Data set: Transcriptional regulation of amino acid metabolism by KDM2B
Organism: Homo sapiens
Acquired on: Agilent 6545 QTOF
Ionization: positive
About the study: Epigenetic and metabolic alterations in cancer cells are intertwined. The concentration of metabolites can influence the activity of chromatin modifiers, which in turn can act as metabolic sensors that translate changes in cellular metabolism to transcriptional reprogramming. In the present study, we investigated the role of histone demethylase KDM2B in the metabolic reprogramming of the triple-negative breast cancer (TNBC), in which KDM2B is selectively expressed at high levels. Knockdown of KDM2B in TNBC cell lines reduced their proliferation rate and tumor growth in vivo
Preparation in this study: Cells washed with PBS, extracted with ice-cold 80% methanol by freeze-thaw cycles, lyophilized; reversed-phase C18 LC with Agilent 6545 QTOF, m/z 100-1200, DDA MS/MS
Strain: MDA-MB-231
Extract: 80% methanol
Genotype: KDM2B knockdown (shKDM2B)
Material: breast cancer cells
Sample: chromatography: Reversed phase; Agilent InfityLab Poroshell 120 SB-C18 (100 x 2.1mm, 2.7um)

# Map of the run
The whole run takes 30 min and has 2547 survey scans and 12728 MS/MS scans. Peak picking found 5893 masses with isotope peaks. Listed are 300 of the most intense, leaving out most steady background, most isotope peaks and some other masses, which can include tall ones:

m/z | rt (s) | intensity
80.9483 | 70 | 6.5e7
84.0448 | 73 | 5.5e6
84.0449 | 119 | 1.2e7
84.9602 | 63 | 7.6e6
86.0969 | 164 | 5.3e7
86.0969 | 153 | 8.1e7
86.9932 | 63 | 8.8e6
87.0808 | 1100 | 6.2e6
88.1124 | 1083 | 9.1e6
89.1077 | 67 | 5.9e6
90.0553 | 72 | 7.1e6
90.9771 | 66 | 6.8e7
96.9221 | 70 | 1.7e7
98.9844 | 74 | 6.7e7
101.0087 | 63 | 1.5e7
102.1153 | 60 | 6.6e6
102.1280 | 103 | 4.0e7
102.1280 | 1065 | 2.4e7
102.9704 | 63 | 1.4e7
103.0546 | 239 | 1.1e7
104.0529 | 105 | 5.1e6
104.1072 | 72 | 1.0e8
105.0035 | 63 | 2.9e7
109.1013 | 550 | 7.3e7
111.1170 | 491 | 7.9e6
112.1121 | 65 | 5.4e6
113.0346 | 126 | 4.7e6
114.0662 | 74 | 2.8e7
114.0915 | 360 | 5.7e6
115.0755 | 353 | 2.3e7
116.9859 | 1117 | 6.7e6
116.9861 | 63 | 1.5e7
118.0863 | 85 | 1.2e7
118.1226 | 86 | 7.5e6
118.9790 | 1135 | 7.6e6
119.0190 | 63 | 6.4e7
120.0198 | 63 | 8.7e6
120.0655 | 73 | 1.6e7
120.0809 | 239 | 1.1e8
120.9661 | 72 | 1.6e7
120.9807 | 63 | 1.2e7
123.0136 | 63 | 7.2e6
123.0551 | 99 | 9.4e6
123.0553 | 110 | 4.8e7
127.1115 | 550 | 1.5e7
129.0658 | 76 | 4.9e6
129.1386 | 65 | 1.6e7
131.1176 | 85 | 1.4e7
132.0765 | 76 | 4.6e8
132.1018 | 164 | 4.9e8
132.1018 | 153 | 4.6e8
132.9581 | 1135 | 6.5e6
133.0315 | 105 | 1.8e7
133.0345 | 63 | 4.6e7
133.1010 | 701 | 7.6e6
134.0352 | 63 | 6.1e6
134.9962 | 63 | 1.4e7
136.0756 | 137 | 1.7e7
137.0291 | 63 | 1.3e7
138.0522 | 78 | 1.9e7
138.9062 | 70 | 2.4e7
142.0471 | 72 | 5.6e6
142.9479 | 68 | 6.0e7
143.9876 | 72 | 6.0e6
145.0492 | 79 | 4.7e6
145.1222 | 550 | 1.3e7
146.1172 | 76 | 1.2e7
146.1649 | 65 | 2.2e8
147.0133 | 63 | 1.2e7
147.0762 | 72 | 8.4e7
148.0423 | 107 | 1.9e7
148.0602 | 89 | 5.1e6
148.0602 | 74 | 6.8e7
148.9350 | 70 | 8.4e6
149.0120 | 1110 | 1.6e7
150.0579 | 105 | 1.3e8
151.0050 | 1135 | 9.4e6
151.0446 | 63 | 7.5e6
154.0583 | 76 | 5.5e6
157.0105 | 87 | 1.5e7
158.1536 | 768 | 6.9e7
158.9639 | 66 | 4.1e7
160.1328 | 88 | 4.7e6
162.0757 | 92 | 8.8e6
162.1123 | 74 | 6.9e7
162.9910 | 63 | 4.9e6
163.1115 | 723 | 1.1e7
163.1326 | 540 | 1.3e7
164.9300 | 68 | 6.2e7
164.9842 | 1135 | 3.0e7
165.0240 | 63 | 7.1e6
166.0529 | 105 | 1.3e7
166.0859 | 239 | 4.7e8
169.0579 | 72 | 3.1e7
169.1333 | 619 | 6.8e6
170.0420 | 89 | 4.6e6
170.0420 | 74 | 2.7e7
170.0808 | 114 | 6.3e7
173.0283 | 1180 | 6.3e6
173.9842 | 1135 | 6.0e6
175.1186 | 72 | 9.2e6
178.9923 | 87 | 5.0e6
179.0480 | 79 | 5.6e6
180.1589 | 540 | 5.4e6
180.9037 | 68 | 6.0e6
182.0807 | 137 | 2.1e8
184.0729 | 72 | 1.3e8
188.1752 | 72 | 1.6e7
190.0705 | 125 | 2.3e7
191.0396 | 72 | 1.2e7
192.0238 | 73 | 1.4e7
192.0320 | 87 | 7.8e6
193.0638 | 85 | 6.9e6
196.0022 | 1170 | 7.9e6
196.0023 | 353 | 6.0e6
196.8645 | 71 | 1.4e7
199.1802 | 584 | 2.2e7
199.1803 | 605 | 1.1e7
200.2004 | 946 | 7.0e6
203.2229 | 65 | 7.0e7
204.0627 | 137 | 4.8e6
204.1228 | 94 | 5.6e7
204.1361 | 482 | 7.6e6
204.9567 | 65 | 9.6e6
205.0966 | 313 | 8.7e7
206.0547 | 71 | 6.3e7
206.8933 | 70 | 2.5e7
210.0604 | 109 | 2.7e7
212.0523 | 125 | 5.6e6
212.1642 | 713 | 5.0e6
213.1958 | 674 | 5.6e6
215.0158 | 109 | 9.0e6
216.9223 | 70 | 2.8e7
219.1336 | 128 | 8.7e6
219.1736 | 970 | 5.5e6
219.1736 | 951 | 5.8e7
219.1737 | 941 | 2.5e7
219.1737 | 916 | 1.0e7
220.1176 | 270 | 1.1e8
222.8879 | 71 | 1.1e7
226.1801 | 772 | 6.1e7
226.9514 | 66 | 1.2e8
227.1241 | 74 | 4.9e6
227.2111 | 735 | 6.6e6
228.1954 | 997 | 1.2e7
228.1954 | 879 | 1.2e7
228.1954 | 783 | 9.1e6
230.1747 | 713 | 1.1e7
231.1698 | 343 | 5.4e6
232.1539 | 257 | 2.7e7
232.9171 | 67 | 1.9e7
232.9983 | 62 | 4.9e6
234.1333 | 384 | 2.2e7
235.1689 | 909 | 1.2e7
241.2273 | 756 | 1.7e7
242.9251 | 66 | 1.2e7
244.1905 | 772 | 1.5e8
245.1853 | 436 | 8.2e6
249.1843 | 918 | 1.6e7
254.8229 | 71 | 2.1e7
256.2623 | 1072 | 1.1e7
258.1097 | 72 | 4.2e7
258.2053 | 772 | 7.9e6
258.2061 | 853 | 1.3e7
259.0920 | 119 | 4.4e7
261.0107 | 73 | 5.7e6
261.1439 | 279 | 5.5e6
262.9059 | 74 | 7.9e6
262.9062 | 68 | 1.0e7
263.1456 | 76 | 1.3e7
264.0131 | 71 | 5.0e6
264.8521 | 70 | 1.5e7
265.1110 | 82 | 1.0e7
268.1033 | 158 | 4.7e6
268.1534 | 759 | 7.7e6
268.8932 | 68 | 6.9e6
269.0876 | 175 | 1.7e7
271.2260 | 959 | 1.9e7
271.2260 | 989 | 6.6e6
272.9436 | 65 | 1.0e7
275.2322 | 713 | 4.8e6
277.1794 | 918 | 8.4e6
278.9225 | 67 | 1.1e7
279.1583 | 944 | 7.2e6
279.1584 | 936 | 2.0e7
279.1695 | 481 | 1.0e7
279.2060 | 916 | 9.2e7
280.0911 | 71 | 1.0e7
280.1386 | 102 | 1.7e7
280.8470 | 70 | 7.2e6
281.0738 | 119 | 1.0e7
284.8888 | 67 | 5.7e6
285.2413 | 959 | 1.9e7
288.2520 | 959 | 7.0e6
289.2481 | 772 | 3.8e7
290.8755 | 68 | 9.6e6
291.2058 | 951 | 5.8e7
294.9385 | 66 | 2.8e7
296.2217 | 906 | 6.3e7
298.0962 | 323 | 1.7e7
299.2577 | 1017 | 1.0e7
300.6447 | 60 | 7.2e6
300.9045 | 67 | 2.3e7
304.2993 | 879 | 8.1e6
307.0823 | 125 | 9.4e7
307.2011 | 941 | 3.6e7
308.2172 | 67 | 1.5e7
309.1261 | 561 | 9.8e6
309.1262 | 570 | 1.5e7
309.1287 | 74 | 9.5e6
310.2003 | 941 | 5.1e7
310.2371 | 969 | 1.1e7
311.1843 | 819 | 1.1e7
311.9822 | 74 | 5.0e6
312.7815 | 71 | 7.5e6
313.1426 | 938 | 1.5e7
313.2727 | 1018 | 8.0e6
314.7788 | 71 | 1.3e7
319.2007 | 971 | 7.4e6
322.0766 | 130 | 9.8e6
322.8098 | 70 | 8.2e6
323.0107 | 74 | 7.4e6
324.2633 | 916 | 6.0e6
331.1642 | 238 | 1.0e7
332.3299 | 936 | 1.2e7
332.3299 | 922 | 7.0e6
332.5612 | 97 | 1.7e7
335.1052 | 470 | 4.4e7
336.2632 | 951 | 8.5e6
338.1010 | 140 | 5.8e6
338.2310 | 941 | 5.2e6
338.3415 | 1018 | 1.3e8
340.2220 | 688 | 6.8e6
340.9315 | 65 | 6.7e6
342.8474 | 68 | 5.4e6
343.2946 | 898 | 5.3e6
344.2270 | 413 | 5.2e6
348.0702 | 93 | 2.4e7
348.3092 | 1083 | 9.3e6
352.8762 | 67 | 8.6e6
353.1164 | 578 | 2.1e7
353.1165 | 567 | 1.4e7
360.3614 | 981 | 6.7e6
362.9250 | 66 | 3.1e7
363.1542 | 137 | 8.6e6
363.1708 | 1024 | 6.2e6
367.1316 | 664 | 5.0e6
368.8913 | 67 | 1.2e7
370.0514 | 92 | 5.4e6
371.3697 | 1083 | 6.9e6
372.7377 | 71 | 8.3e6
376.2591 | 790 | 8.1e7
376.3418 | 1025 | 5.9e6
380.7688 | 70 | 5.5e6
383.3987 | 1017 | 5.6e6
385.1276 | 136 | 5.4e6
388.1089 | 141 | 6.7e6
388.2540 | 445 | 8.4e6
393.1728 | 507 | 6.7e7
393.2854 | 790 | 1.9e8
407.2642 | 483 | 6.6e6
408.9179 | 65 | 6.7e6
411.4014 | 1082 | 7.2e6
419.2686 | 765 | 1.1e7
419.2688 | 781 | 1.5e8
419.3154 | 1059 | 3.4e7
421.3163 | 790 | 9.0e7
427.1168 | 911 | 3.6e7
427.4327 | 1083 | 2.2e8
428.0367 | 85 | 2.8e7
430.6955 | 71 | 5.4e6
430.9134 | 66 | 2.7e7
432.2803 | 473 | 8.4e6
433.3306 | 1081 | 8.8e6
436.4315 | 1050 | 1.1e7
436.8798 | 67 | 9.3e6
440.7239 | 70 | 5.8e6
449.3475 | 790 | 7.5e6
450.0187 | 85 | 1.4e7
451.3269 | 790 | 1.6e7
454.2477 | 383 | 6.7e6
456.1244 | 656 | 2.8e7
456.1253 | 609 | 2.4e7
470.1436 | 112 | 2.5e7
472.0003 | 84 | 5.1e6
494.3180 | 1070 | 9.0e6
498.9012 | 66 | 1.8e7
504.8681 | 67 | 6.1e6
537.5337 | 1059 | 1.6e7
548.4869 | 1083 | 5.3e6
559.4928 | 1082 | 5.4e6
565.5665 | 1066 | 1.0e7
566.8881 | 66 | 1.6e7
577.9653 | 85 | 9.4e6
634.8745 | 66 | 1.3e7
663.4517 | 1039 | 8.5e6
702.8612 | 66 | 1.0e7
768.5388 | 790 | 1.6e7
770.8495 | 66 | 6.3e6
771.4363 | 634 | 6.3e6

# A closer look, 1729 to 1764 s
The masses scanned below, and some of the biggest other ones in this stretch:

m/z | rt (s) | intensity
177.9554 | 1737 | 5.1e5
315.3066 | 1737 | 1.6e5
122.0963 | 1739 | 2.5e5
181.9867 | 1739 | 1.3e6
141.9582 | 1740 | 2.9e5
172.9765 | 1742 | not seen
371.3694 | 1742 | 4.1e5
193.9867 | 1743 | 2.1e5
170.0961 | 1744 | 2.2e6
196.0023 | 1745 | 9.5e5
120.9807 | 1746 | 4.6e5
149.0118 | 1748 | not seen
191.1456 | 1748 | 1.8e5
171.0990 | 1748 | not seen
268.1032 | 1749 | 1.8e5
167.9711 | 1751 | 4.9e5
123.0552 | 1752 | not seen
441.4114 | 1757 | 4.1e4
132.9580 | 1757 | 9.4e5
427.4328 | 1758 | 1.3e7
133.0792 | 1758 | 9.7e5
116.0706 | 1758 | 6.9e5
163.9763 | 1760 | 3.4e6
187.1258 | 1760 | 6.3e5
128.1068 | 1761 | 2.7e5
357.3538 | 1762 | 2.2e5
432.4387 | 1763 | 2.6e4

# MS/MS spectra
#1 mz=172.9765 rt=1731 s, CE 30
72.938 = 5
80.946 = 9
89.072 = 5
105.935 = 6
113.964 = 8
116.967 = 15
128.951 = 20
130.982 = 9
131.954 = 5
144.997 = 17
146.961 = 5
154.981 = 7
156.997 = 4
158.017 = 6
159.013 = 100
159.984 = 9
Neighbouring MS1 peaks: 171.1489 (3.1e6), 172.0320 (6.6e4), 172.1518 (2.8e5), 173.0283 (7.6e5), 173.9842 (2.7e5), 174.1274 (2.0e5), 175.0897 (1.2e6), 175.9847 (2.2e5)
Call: Likely inorganic or metal-containing ion.

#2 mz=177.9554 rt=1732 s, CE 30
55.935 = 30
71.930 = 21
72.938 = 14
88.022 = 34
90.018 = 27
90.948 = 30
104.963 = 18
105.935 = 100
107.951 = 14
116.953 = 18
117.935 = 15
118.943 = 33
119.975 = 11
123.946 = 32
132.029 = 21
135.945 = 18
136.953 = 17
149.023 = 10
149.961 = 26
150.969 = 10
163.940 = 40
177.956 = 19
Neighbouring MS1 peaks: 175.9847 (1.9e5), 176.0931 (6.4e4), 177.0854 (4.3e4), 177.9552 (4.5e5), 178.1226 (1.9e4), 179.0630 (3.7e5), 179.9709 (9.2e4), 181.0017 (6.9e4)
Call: Likely inorganic or metal-containing ion.

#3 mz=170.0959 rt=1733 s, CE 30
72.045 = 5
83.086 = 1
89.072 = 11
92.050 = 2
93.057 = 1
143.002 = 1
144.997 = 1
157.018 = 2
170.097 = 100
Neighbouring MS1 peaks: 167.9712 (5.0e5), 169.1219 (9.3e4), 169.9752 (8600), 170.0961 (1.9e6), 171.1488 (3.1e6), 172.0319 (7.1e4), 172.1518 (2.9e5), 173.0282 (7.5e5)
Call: Composition C12H12N+; not identified further.

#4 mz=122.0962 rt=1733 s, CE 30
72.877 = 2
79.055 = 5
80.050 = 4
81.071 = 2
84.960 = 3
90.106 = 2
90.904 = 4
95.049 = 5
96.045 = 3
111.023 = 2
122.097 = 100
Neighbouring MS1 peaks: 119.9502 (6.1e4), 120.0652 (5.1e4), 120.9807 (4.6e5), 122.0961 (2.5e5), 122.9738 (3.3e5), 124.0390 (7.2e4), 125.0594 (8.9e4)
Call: Best ion formula, uncertain: C8H12N+.

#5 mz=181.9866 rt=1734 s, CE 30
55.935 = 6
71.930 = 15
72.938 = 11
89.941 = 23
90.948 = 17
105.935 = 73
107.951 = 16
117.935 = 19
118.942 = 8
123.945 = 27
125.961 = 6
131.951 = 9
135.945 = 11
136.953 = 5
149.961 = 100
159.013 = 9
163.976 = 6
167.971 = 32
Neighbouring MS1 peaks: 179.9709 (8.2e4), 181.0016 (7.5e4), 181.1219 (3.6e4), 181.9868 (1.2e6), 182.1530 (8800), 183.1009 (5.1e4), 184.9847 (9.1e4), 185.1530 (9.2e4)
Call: Likely inorganic or metal-containing ion.

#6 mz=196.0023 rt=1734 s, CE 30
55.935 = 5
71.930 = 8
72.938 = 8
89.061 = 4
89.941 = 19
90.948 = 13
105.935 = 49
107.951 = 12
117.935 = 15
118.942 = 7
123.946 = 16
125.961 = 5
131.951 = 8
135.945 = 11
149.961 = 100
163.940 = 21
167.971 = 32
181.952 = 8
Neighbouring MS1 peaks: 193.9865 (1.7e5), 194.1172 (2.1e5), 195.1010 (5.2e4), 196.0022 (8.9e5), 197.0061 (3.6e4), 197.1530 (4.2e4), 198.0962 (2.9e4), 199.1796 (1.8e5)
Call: Likely inorganic or metal-containing ion.

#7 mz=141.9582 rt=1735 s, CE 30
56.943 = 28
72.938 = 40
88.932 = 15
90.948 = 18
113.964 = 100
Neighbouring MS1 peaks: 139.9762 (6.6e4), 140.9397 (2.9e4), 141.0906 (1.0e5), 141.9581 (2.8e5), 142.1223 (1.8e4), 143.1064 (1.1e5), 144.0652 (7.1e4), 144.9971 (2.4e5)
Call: Likely inorganic or metal-containing ion.

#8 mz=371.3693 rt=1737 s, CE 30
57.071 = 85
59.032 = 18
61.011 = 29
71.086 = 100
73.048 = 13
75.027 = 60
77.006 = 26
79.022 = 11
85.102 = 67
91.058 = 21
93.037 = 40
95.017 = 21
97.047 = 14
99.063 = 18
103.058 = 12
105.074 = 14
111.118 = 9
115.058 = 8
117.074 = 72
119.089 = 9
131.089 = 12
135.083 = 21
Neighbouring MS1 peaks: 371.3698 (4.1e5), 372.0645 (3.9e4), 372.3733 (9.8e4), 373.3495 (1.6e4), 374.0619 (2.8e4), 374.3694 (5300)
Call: Small ions: 111.118 C8H15+, 85.102 C6H13+, 71.086 C5H11+.

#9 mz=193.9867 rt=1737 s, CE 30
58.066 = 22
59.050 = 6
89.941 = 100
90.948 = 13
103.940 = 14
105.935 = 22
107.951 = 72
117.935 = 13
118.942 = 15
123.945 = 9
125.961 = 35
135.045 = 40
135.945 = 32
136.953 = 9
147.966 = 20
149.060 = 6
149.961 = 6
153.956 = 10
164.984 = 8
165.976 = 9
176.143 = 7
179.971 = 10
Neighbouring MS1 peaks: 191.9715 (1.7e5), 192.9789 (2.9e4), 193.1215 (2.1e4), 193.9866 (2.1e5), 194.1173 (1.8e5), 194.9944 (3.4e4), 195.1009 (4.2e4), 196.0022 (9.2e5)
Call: Likely inorganic or metal-containing ion.

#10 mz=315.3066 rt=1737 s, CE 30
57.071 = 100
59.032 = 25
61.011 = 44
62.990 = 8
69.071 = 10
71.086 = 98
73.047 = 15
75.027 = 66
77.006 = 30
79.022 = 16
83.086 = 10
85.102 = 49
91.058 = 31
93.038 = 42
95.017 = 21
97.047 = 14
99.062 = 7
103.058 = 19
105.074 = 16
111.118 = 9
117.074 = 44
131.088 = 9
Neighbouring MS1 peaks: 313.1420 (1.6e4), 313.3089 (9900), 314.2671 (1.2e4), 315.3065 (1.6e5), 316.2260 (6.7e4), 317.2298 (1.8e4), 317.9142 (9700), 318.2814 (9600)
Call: Small ions: 111.118 C8H15+, 85.102 C6H13+, 83.086 C6H11+.

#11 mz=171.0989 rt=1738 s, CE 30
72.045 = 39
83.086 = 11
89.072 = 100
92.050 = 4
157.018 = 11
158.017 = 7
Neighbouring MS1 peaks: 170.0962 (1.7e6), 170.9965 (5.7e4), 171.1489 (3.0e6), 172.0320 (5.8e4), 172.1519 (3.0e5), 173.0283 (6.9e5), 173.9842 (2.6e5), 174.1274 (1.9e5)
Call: Best ion formula, uncertain: C12H12N+. What was isolated is the M+1 isotope of that ion.

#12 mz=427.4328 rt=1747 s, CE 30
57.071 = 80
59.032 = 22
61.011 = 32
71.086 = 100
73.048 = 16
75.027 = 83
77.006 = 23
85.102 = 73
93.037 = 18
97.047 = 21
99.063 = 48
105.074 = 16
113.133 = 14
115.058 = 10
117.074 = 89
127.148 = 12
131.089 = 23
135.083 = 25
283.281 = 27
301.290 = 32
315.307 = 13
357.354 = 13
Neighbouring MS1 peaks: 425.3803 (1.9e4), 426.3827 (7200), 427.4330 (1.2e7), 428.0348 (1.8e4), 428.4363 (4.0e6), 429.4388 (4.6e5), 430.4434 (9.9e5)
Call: Small ions: 113.133 C8H17+, 85.102 C6H13+, 71.086 C5H11+.

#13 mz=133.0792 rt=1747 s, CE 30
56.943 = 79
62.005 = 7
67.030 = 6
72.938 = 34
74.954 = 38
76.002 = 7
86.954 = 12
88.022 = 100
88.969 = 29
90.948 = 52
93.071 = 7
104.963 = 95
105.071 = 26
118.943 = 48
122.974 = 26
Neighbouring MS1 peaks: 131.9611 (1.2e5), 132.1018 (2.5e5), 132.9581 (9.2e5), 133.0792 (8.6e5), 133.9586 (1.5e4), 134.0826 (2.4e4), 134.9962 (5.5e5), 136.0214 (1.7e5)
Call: Best ion formula, uncertain: C5H13N2S+. Some main peaks are unassigned, so the spectrum may be mixed. The spectrum may be mixed.

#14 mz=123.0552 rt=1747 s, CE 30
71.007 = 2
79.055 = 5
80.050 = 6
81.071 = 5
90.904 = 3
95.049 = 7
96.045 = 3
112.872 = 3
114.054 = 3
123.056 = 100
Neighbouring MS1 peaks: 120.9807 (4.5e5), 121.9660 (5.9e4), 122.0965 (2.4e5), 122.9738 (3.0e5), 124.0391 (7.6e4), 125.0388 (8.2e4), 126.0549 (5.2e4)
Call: Composition C6H7N2O+; not identified further.

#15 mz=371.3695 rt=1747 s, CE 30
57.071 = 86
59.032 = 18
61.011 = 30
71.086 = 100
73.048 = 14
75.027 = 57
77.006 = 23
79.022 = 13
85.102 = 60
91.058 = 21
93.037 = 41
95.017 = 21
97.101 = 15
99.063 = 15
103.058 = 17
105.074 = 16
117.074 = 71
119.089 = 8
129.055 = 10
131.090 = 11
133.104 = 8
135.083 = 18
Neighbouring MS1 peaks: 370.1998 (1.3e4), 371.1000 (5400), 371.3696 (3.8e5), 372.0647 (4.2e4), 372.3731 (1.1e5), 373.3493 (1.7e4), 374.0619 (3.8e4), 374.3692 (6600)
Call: Small ions: 129.055 C6H9O3+, 97.101 C7H13+, 85.102 C6H13+, 71.086 C5H11+.

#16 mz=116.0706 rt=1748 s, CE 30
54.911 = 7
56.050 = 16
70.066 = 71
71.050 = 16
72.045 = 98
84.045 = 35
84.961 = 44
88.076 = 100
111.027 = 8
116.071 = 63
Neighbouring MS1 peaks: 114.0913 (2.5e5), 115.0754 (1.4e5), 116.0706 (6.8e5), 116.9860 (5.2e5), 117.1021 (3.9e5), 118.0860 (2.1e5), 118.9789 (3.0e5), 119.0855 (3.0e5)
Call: C5H10NO2+; most likely C5H9NO2 as [M+H]+. No structure assigned.
Peak formulas, by exact mass: 116.071 precursor; 88.076 C4H10NO+ (loss of CO); 84.045 C4H6NO+ (loss of CH4O); 72.045 C3H6NO+ (loss of C2H4O); 71.050 C4H7O+ (loss of CH3NO); 70.066 C4H8N+ (loss of CH2O2); 56.050 C3H6N+ (loss of C2H4O2)

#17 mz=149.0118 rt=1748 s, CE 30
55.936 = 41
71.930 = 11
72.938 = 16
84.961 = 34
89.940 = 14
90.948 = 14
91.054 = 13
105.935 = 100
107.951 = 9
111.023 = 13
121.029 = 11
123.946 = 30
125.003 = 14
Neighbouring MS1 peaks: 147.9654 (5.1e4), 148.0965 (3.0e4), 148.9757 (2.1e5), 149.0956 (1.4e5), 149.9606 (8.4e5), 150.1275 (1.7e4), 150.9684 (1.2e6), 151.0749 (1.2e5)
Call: Likely inorganic or metal-containing ion.

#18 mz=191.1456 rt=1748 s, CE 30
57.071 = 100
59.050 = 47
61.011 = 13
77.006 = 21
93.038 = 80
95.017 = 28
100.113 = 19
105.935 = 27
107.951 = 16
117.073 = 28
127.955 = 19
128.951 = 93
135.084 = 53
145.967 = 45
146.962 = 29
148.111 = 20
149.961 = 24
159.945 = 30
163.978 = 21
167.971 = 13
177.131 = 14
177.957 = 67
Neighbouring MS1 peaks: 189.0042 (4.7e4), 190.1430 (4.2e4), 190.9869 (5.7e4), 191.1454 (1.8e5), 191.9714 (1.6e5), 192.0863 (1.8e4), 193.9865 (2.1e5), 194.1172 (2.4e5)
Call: Neutral losses: C4H8 to 135.084. Small ions: 57.071 C4H9+.

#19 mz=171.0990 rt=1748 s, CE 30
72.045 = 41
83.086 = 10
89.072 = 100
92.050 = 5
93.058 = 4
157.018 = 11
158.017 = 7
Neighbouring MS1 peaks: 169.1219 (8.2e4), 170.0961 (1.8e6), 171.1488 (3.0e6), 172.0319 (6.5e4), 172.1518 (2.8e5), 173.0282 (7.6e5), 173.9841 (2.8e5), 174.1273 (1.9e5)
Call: Best ion formula, uncertain: C12H12N+. What was isolated is the M+1 isotope of that ion.

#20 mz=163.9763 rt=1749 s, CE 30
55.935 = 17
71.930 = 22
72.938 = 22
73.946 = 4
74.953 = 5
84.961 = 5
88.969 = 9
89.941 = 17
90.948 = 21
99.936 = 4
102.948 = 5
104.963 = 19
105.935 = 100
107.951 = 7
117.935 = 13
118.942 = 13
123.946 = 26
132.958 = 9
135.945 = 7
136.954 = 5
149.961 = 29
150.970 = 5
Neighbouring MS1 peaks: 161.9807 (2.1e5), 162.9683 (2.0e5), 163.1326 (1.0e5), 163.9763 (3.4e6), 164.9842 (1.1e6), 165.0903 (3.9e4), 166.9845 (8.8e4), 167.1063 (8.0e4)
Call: Likely inorganic or metal-containing ion.

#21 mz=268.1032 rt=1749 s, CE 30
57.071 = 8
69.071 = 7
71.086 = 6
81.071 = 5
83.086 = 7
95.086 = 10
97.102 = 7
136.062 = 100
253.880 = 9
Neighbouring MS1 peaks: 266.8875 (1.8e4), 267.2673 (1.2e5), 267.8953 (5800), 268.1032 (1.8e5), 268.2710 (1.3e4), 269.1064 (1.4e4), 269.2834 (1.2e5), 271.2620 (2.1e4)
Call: [M+H]+ of C10H13N5O4; best candidate, uncertain: Adenosine, Nc1ncnc2c1ncn2C1OC(CO)C(O)C1O.
Peak formulas, by exact mass: 136.062 C5H6N5+; 97.102 C7H13+; 95.086 C7H11+; 83.086 C6H11+; 81.071 C6H9+; 71.086 C5H11+; 69.071 C5H9+; 57.071 C4H9+
Possible structures for C10H13N5O4 [M+H]+ (probability): 0.54 Adenosine, Nc1ncnc2c1ncn2C1OC(CO)C(O)C1O; 0.46 other

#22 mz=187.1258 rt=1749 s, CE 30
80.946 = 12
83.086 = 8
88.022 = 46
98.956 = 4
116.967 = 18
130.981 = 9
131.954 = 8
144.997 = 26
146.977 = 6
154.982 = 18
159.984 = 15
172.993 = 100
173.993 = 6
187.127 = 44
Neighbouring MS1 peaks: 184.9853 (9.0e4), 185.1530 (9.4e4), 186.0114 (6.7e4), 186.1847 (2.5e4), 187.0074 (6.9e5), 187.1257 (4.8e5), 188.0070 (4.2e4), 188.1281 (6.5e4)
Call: C9H19N2S+; most likely C9H18N2S as [M+H]+. No structure assigned. Some main peaks are unassigned, so the spectrum may be mixed. The spectrum may be mixed.

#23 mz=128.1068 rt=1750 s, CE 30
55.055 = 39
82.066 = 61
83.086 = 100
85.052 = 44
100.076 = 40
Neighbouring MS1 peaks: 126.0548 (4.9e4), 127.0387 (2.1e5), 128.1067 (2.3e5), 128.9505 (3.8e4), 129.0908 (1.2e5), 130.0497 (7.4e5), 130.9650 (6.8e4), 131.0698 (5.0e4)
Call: C7H14NO+; most likely C7H13NO as [M+H]+. No structure assigned.
Peak formulas, by exact mass: 100.076 C5H10NO+ (loss of C2H4); 83.086 C6H11+ (loss of CH3NO); 82.066 C5H8N+ (loss of C2H6O); 55.055 C4H7+ (loss of C3H7NO)
Possible structures for C7H13NO [M+H]+ (probability): 0.41 N-Cyclohexylformamide, O=CNC1CCCCC1; 0.09 Cyclohexanecarboxamide, NC(=O)C1CCCCC1; 0.05 3-ethyl-3-methylpyrrolidin-2-one, CCC1(C)CCNC1=O; 0.45 other

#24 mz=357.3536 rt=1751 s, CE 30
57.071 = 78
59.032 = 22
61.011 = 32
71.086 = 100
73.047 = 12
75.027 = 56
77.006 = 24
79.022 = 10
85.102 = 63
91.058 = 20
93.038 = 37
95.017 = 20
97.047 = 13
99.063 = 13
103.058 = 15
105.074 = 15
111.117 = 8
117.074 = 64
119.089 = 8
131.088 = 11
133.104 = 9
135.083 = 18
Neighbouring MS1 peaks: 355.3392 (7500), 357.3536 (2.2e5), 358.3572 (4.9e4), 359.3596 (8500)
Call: Small ions: 85.102 C6H13+.

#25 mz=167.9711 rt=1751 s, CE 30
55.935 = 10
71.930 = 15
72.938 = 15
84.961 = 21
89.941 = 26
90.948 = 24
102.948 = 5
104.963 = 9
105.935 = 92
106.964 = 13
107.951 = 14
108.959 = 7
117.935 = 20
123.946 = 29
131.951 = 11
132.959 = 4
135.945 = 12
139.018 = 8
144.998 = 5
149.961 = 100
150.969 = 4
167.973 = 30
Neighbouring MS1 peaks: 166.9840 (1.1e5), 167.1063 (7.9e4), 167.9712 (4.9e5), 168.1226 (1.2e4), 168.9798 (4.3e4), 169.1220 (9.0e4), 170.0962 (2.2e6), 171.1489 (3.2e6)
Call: Likely inorganic or metal-containing ion.

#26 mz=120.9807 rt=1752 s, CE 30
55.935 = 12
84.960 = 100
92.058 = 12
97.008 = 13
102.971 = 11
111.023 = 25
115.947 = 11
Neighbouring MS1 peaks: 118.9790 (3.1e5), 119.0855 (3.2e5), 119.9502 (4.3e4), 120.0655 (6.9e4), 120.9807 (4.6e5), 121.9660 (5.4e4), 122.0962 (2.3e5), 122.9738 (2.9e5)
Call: Probably not a sample metabolite as such: calcium adduct ion, CaC2H4NONa+. A better scan would help confirm this.

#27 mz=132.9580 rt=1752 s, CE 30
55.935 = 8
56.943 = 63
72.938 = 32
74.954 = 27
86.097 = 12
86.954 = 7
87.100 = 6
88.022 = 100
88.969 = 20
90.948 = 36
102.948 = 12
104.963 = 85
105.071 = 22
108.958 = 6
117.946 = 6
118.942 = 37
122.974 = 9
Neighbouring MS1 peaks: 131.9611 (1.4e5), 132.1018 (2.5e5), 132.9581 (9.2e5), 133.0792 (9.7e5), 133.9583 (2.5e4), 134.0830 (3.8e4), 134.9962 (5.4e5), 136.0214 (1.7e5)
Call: Likely inorganic or metal-containing ion. The spectrum may be mixed.

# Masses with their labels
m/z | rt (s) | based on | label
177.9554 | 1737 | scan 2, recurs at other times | probably an inorganic or metal-containing ion (perhaps background, or a peak's tail)
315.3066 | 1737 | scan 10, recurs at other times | unassigned (perhaps background, or a peak's tail)
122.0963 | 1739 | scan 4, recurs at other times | tentatively C8H12N+ (perhaps background, or a peak's tail)
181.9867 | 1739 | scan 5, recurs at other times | probably an inorganic or metal-containing ion (perhaps background, or a peak's tail)
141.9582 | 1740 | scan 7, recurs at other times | probably an inorganic or metal-containing ion (perhaps background, or a peak's tail)
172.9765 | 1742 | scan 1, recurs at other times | probably an inorganic or metal-containing ion (not in the survey scan, so doubtful) (perhaps background, or a peak's tail)
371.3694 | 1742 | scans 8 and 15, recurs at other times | unassigned (perhaps background, or a peak's tail)
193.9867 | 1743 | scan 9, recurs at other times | probably an inorganic or metal-containing ion (perhaps background, or a peak's tail)
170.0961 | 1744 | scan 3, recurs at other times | probably C12H12N+ (perhaps background, or a peak's tail)
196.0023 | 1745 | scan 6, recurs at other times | probably an inorganic or metal-containing ion (perhaps background, or a peak's tail)
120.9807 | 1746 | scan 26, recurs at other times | probably a calcium adduct ion (perhaps background, or a peak's tail)
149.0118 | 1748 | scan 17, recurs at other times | probably an inorganic or metal-containing ion (not in the survey scan, so doubtful) (perhaps background, or a peak's tail)
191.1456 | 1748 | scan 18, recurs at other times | unassigned (perhaps background, or a peak's tail)
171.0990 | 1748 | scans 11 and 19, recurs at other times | perhaps an isotope peak of C12H12N+ (not in the survey scan, so doubtful) (perhaps background, or a peak's tail)
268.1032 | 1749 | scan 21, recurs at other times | tentatively Adenosine, C10H13N5O4 [M+H]+ (perhaps background, or a peak's tail)
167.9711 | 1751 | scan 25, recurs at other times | probably an inorganic or metal-containing ion (perhaps background, or a peak's tail)
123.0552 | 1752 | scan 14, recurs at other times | probably C6H7N2O+ (not in the survey scan, so doubtful) (perhaps background, or a peak's tail)
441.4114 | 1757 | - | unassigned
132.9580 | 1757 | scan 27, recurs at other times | probably an inorganic or metal-containing ion (perhaps background, or a peak's tail)
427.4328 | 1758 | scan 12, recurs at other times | unassigned (perhaps background, or a peak's tail)
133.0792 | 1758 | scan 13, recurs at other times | tentatively C5H13N2S+ (the spectrum may be mixed) (perhaps background, or a peak's tail)
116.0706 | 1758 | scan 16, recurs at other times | probably C5H9NO2 [M+H]+ (perhaps background, or a peak's tail)
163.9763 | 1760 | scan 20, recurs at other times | probably an inorganic or metal-containing ion (perhaps background, or a peak's tail)
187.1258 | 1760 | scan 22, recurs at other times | probably C9H18N2S [M+H]+ (the spectrum may be mixed) (perhaps background, or a peak's tail)
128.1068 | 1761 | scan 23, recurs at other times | probably C7H13NO [M+H]+ (perhaps background, or a peak's tail)
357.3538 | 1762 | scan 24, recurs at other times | unassigned (perhaps background, or a peak's tail)
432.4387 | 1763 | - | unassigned